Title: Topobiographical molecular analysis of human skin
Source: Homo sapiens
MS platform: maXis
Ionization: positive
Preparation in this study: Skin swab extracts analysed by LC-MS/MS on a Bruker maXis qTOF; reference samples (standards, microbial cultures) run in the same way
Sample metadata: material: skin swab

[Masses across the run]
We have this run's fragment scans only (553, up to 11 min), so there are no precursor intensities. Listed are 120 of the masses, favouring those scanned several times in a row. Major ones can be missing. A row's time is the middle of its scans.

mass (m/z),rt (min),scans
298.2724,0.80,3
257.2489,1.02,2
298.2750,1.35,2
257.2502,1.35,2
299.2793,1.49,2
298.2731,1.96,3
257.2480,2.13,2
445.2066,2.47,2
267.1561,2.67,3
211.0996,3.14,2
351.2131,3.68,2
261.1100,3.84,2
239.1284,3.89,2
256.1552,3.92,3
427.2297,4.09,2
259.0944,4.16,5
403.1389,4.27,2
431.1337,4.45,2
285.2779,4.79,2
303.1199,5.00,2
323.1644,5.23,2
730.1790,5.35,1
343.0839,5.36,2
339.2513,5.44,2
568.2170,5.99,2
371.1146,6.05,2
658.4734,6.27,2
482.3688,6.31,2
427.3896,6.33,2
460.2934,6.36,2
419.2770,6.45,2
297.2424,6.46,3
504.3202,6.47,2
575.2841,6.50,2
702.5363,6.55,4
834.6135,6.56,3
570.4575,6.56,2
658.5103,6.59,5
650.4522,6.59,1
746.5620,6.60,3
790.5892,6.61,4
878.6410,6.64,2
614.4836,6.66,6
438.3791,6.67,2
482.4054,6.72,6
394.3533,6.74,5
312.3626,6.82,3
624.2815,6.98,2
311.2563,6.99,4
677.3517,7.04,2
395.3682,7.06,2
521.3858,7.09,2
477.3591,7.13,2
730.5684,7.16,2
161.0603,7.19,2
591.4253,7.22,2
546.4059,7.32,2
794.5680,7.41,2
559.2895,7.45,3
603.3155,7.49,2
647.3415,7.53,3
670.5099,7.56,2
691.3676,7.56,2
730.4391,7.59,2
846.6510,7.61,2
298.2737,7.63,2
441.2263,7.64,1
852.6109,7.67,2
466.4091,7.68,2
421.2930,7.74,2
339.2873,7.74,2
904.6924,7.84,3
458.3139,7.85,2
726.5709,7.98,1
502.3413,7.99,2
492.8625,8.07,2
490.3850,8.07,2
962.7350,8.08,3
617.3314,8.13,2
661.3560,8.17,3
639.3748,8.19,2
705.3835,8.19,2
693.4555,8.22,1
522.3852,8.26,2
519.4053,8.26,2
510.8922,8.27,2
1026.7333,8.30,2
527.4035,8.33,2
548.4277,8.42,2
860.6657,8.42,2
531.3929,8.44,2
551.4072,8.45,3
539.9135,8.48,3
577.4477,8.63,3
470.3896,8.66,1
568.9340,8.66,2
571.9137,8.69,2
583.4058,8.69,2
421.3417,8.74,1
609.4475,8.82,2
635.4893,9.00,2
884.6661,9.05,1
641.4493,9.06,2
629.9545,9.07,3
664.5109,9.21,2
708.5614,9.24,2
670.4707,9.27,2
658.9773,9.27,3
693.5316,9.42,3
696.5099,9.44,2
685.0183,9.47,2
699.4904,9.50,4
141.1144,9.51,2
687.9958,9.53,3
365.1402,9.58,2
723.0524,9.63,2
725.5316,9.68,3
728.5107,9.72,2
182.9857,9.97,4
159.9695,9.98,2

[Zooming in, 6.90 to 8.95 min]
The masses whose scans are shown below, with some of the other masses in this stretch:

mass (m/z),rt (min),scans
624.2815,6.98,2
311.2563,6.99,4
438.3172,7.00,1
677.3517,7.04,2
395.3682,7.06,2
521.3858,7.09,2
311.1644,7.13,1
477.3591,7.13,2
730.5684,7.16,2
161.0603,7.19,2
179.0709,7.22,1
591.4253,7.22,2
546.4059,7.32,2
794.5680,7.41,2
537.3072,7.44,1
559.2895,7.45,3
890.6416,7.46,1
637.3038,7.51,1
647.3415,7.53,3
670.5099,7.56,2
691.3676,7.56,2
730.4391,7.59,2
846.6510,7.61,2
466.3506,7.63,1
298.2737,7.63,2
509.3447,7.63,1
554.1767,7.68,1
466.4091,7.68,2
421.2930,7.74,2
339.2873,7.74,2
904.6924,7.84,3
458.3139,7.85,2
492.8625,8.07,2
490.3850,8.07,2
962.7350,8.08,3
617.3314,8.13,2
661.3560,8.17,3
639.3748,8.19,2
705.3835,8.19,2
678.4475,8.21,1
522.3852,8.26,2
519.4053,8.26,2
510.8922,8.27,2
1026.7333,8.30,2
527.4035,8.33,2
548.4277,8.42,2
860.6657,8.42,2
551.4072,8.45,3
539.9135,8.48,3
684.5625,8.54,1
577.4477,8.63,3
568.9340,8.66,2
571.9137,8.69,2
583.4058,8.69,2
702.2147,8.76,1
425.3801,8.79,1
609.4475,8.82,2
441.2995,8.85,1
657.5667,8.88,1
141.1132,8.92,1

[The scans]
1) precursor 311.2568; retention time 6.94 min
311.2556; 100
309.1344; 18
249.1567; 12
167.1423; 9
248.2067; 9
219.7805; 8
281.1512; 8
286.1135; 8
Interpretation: Tentative composition C19H35O3+. This scan alone may not settle the call.

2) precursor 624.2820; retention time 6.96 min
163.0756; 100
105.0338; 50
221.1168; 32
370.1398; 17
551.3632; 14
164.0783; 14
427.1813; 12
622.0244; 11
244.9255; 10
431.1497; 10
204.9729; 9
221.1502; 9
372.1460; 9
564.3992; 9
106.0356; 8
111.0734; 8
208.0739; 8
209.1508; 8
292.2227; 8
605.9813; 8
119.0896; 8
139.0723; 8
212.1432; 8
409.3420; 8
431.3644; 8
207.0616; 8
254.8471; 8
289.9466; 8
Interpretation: Likely formula C34H38O10 ([M+NH4]+, ion C34H42NO10+). Estimated probability 0.89. Class: Benzene and substituted derivatives. This scan alone may not settle the call.
Peak formulas, by exact mass: 105.0338 C7H5O+; 163.0756 C10H11O2+; 207.0616 C11H11O4+; 208.0739 C14H10NO+; 209.1508 C13H21O2+; 212.1432 C15H18N+; 221.1168 C13H17O3+; 221.1502 C14H21O2+; 370.1398 C24H20NO3+; 372.1460 C20H22NO6+; 431.1497 C26H23O6+

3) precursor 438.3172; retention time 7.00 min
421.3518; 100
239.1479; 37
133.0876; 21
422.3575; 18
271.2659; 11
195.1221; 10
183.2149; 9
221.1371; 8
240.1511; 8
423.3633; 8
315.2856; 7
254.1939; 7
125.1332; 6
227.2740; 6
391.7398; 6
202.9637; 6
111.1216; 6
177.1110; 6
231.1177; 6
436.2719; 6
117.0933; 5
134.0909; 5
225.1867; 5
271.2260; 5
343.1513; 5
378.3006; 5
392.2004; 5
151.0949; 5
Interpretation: Ion formula C23H45NNaO5+; adduct and structure open. Another ion of the same compound would help confirm this. Much of the strong signal is not assigned to this ion.

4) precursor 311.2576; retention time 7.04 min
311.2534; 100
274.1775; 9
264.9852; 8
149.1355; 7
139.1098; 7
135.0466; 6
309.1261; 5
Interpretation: Tentative composition C19H35O3+. This scan alone may not settle the call.

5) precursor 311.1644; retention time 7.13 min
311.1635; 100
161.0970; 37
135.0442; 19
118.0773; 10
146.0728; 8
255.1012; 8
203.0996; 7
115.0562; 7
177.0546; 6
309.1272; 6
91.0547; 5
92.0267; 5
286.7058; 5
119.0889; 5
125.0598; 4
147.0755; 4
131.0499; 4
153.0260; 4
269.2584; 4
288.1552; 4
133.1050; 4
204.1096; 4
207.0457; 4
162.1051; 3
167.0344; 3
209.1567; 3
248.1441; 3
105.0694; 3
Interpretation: [M+H]+ of C20H22O3; best candidate, uncertain: Avobenzone, COc1ccc(C(=O)CC(=O)c2ccc(C(C)(C)C)cc2)cc1. Estimated probability 0.57. Class: Linear 1,3-diarylpropanoids.
Possible structures for C20H22O3 [M+H]+ (probability): Avobenzone, COc1ccc(C(=O)CC(=O)c2ccc(C(C)(C)C)cc2)cc1: 57%; something else: 43%
Peak formulas, by exact mass: 91.0547 C7H7+; 105.0694 C8H9+; 125.0598 C7H9O2+; 131.0499 C9H7O+; 135.0442 C8H7O2+; 161.0970 C11H13O+; 177.0546 C10H9O3+; 255.1012 C16H15O3+; 311.1635 C20H23O3+ precursor

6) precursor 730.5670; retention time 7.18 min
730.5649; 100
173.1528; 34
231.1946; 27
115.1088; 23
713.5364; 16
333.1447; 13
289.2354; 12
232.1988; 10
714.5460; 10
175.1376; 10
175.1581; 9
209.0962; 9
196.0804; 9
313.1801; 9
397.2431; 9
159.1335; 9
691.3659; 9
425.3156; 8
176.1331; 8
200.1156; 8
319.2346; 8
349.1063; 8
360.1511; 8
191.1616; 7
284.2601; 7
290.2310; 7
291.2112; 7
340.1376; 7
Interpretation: Tentative composition C37H80NO12+. Another ion of the same compound would help confirm this.

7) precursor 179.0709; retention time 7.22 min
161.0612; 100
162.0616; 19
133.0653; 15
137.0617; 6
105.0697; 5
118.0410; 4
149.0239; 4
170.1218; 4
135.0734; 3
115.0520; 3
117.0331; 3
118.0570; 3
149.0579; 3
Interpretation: Ion formula C10H11O3+; adduct and structure open. May be an in-source fragment.

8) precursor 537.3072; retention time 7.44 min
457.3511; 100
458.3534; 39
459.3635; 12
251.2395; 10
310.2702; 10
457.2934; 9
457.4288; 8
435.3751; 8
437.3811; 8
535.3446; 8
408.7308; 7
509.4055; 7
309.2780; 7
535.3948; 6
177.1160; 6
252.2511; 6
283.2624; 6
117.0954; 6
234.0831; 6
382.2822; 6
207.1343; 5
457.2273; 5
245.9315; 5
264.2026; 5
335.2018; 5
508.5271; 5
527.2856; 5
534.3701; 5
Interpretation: Tentative composition C24H50NaO9S+. Another ion of the same compound would help confirm this. Estimated probability 0.71.
Peak formulas, by exact mass: 283.2624 C18H35O2+; 309.2780 C18H38NaO2+; 335.2018 C16H31O7+; 457.2934 C23H46NaO5S+; 457.3511 C24H50NaO6+

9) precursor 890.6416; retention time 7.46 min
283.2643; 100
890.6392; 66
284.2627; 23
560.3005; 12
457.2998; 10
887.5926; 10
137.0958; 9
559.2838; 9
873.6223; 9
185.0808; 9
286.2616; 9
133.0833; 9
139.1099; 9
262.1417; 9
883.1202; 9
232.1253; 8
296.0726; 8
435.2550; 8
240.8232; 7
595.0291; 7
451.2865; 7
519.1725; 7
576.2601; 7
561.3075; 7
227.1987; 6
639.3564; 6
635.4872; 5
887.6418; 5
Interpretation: Tentatively CCCCC=CCCCCCCCC(=O)OC(CO)COP(=O)(O)OCC(COC(=O)CCCCCCCCCCCCC)OC(=O)CCCCCCCC=CCCCC or a related isomer (C48H89O11P, [M+NH4]+). This scan alone may not settle the call. Estimated probability 0.70.
Peak formulas, by exact mass: 137.0958 C9H13O+; 139.1099 C9H15O+; 185.0808 C9H13O4+; 227.1987 C14H27O2+; 262.1417 C15H20NO3+; 283.2643 C18H35O2+; 635.4872 C38H67O7+; 873.6223 C48H90O11P+; 890.6392 C48H93NO11P+ precursor

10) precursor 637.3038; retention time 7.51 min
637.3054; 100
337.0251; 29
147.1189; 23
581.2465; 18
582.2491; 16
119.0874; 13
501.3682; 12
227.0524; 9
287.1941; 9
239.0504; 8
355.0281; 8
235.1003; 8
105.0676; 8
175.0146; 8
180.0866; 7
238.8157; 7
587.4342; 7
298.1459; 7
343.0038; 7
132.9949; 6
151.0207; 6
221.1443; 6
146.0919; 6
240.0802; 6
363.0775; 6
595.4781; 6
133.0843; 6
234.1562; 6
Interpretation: Tentatively Neomycin, NCC1OC(OC2C(CO)OC(OC3C(O)C(N)CC(N)C3OC3OC(CN)C(O)C(O)C3N)C2O)C(N)C(O)C1O or a related isomer (C23H46N6O13, [M+Na]+). This scan alone may not settle the call. Estimated probability 0.55.
Peak formulas, by exact mass: 363.0775 C9H16N4NaO10+; 582.2491 C20H41N5NaO13+; 637.3054 C23H46N6NaO13+ precursor

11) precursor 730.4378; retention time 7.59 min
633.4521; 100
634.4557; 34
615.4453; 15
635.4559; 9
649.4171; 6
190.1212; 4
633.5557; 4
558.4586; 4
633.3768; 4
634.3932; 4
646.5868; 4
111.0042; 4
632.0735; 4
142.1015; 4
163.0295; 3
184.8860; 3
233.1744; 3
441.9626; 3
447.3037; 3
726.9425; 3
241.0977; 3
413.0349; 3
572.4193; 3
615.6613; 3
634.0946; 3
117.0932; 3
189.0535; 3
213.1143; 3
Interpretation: Tentative composition C32H69NNaO13S+. Another ion of the same compound would help confirm this. Estimated probability 0.61.
Peak formulas, by exact mass: 633.4521 C32H66NaO10+

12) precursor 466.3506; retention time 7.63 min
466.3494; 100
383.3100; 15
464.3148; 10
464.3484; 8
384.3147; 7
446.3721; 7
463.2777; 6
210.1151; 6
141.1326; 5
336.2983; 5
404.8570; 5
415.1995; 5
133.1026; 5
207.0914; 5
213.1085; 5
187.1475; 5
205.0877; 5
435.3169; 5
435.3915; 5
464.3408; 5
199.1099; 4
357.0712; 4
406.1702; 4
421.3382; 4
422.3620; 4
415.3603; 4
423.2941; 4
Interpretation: Ion formula C25H49NNaO5+; adduct and structure open. Another ion of the same compound would help confirm this.

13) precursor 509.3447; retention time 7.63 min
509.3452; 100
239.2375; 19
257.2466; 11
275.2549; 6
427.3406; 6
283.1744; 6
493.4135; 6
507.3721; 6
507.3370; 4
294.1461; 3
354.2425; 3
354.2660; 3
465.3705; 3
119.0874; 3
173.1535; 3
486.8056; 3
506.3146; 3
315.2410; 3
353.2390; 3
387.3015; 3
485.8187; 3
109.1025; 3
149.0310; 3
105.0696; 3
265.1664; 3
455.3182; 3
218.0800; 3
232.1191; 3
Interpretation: Ion formula C27H50NaO7+; adduct and structure open. Another ion of the same compound would help confirm this.

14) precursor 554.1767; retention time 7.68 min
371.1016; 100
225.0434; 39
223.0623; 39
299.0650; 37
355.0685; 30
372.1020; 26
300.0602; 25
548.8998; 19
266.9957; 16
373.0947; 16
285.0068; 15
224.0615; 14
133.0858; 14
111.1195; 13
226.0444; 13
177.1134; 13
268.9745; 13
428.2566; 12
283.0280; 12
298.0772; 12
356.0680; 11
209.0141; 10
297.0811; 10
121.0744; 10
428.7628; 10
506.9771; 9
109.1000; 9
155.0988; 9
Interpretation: Likely siloxane background ion. Estimated probability 0.95.

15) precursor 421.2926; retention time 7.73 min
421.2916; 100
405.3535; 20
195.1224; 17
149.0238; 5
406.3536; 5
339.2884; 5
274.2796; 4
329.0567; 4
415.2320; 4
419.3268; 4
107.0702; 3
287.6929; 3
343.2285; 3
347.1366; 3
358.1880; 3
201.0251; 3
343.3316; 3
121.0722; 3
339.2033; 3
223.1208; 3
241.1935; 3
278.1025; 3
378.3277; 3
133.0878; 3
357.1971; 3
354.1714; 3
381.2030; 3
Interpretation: Ion formula C23H42NaO5+; adduct and structure open. Another ion of the same compound would help confirm this.

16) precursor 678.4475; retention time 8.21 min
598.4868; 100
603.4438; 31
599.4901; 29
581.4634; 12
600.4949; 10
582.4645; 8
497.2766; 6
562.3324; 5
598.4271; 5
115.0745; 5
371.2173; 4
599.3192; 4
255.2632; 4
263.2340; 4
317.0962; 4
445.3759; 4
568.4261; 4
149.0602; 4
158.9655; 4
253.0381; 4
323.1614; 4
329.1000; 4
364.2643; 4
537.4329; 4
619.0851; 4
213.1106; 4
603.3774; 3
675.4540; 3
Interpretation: Tentative composition C31H68NO12S+. Another ion of the same compound would help confirm this.

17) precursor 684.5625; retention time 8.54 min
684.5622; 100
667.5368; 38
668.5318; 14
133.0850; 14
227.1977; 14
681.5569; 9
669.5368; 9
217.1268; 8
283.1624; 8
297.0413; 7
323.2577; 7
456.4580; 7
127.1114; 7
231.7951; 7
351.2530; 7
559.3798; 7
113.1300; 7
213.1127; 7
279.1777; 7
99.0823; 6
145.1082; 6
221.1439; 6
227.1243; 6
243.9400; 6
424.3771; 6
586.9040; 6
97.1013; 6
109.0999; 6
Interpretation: Tentative composition C36H78NO10+. This spectrum alone may not be enough to confirm it. Estimated probability 0.67.
Peak formulas, by exact mass: 97.1013 C7H13+; 109.0999 C8H13+; 113.1300 C8H17+; 127.1114 C8H15O+; 213.1127 C11H17O4+; 227.1243 C12H19O4+; 227.1977 C14H27O2+; 279.1777 C13H27O6+; 323.2577 C20H35O3+; 351.2530 C21H35O4+; 667.5368 C36H75O10+; 668.5318 C35H74NO10+; 684.5622 C36H78NO10+ precursor

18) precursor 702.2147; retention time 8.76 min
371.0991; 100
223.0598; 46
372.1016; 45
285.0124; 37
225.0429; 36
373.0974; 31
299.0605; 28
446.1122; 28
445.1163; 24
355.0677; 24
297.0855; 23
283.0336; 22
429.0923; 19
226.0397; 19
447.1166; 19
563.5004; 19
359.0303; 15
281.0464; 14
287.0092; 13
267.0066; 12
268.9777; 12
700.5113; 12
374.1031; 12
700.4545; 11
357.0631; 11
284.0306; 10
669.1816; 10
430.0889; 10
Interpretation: Likely siloxane background ion. Estimated probability 0.95.

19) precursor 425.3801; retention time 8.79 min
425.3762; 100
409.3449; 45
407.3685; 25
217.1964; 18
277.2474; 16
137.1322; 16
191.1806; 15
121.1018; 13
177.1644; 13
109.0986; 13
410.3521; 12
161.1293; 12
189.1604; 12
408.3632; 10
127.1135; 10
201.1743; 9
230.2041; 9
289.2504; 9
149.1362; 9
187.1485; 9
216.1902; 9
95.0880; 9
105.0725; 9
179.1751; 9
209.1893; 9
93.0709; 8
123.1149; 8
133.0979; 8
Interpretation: Ion formula C30H49O+; adduct and structure open.

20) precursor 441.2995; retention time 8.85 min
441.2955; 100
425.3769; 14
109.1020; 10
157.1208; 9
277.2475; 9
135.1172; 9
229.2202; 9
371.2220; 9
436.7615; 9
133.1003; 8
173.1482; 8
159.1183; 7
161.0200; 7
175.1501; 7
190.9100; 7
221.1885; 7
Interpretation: Tentative composition C26H42NaO4+. Another ion of the same compound would help confirm this.

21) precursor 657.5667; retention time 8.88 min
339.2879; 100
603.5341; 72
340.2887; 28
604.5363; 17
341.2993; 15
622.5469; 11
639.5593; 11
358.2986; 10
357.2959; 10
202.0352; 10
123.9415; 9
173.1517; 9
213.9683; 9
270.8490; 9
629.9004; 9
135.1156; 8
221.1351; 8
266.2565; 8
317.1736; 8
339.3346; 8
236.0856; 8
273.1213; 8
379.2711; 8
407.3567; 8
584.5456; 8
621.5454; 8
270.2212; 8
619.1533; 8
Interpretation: Tentative composition C39H77O7+.
Peak formulas, by exact mass: 135.1156 C10H15+; 173.1517 C10H21O2+; 221.1351 C10H21O5+; 339.2879 C21H39O3+; 341.2993 C21H41O3+; 357.2959 C21H41O4+; 379.2711 C19H39O7+; 603.5341 C39H71O4+; 621.5454 C39H73O5+; 639.5593 C39H75O6+

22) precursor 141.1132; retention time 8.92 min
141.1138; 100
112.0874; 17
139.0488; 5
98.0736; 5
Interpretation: [M+H]+ of C6H12N4; best candidate, uncertain: Methenamine, C1N2CN3CN1CN(C2)C3. Estimated probability 0.60.
Possible structures for C6H12N4 [M+H]+ (probability): Methenamine, C1N2CN3CN1CN(C2)C3: 60%; 1,3,5-triazatricyclo[3.3.1.03,7]nonan-7-amine, NC12CN3CN(CN1C3)C2: 8%; 1,3,5,7-tetrazatricyclo[5.1.1.13,5]decane, C1N2CN1CN1CN(C1)C2: 3%; something else: 29%
Peak formulas, by exact mass: 112.0874 C5H10N3+; 141.1138 C6H13N4+ precursor

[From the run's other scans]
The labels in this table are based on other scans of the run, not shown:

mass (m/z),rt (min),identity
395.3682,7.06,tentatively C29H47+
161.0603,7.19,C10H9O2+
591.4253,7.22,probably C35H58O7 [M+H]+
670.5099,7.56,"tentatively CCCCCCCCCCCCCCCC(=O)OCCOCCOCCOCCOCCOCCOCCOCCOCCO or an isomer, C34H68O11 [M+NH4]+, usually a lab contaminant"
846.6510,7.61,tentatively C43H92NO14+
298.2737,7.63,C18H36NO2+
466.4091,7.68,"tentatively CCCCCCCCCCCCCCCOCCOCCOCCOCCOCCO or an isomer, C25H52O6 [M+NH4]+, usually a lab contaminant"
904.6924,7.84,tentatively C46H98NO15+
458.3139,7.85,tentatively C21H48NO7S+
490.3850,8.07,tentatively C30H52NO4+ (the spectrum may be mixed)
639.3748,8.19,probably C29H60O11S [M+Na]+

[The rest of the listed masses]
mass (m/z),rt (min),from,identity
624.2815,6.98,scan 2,probably C34H38O10 [M+NH4]+
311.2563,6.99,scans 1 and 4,tentatively C19H35O3+
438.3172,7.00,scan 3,probably C23H45NNaO5+ (the spectrum may be mixed)
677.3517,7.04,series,"probably an ethoxylated polymer, one of a series with steps of C2H4O"
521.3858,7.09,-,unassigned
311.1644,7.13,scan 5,"tentatively Avobenzone, C20H22O3 [M+H]+"
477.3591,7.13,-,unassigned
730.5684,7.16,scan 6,tentatively C37H80NO12+
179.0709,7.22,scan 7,probably C10H11O3+
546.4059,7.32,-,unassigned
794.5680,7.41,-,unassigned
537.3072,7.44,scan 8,tentatively C24H50NaO9S+
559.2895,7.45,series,"probably an ethoxylated polymer, one of a series with steps of C2H4O"
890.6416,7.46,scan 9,"tentatively CCCCC=CCCCCCCCC(=O)OC(CO)COP(=O)(O)OCC(COC(=O)CCCCCCCCCCCCC)OC(=O)CCCCCCCC=CCCCC or an isomer, C48H89O11P [M+NH4]+"
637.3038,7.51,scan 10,"tentatively Neomycin or an isomer, C23H46N6O13 [M+Na]+"
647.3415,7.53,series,"probably an ethoxylated polymer, one of a series with steps of C2H4O"
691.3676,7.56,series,"probably an ethoxylated polymer, one of a series with steps of C2H4O"
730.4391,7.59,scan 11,tentatively C32H69NNaO13S+
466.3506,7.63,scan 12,probably C25H49NNaO5+
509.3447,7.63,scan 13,probably C27H50NaO7+
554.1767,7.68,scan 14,probably a siloxane background ion
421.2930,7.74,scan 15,probably C23H42NaO5+
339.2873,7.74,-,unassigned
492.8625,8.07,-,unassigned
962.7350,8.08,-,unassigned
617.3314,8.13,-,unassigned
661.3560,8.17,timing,probably [M+2Na-H]+ of the molecule that gives 639.3748 (C29H60O11S)
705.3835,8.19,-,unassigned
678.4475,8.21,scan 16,tentatively C31H68NO12S+
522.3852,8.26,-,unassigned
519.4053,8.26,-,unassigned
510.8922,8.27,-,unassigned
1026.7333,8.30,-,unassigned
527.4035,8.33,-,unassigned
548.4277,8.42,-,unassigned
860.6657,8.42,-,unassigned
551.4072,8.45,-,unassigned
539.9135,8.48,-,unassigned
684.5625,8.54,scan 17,tentatively C36H78NO10+
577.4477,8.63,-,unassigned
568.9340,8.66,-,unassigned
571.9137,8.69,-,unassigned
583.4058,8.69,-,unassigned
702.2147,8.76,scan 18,probably a siloxane background ion
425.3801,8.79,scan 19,probably C30H49O+
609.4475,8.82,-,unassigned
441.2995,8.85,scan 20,tentatively C26H42NaO4+
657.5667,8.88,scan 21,tentatively C39H77O7+
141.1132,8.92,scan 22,"tentatively Methenamine, C6H12N4 [M+H]+, usually a lab contaminant"

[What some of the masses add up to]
- At 8.19 min, 2 masses probably come from one molecule, C29H60O11S: 639.3748 [M+Na]+ and 661.3560 [M+2Na-H]+.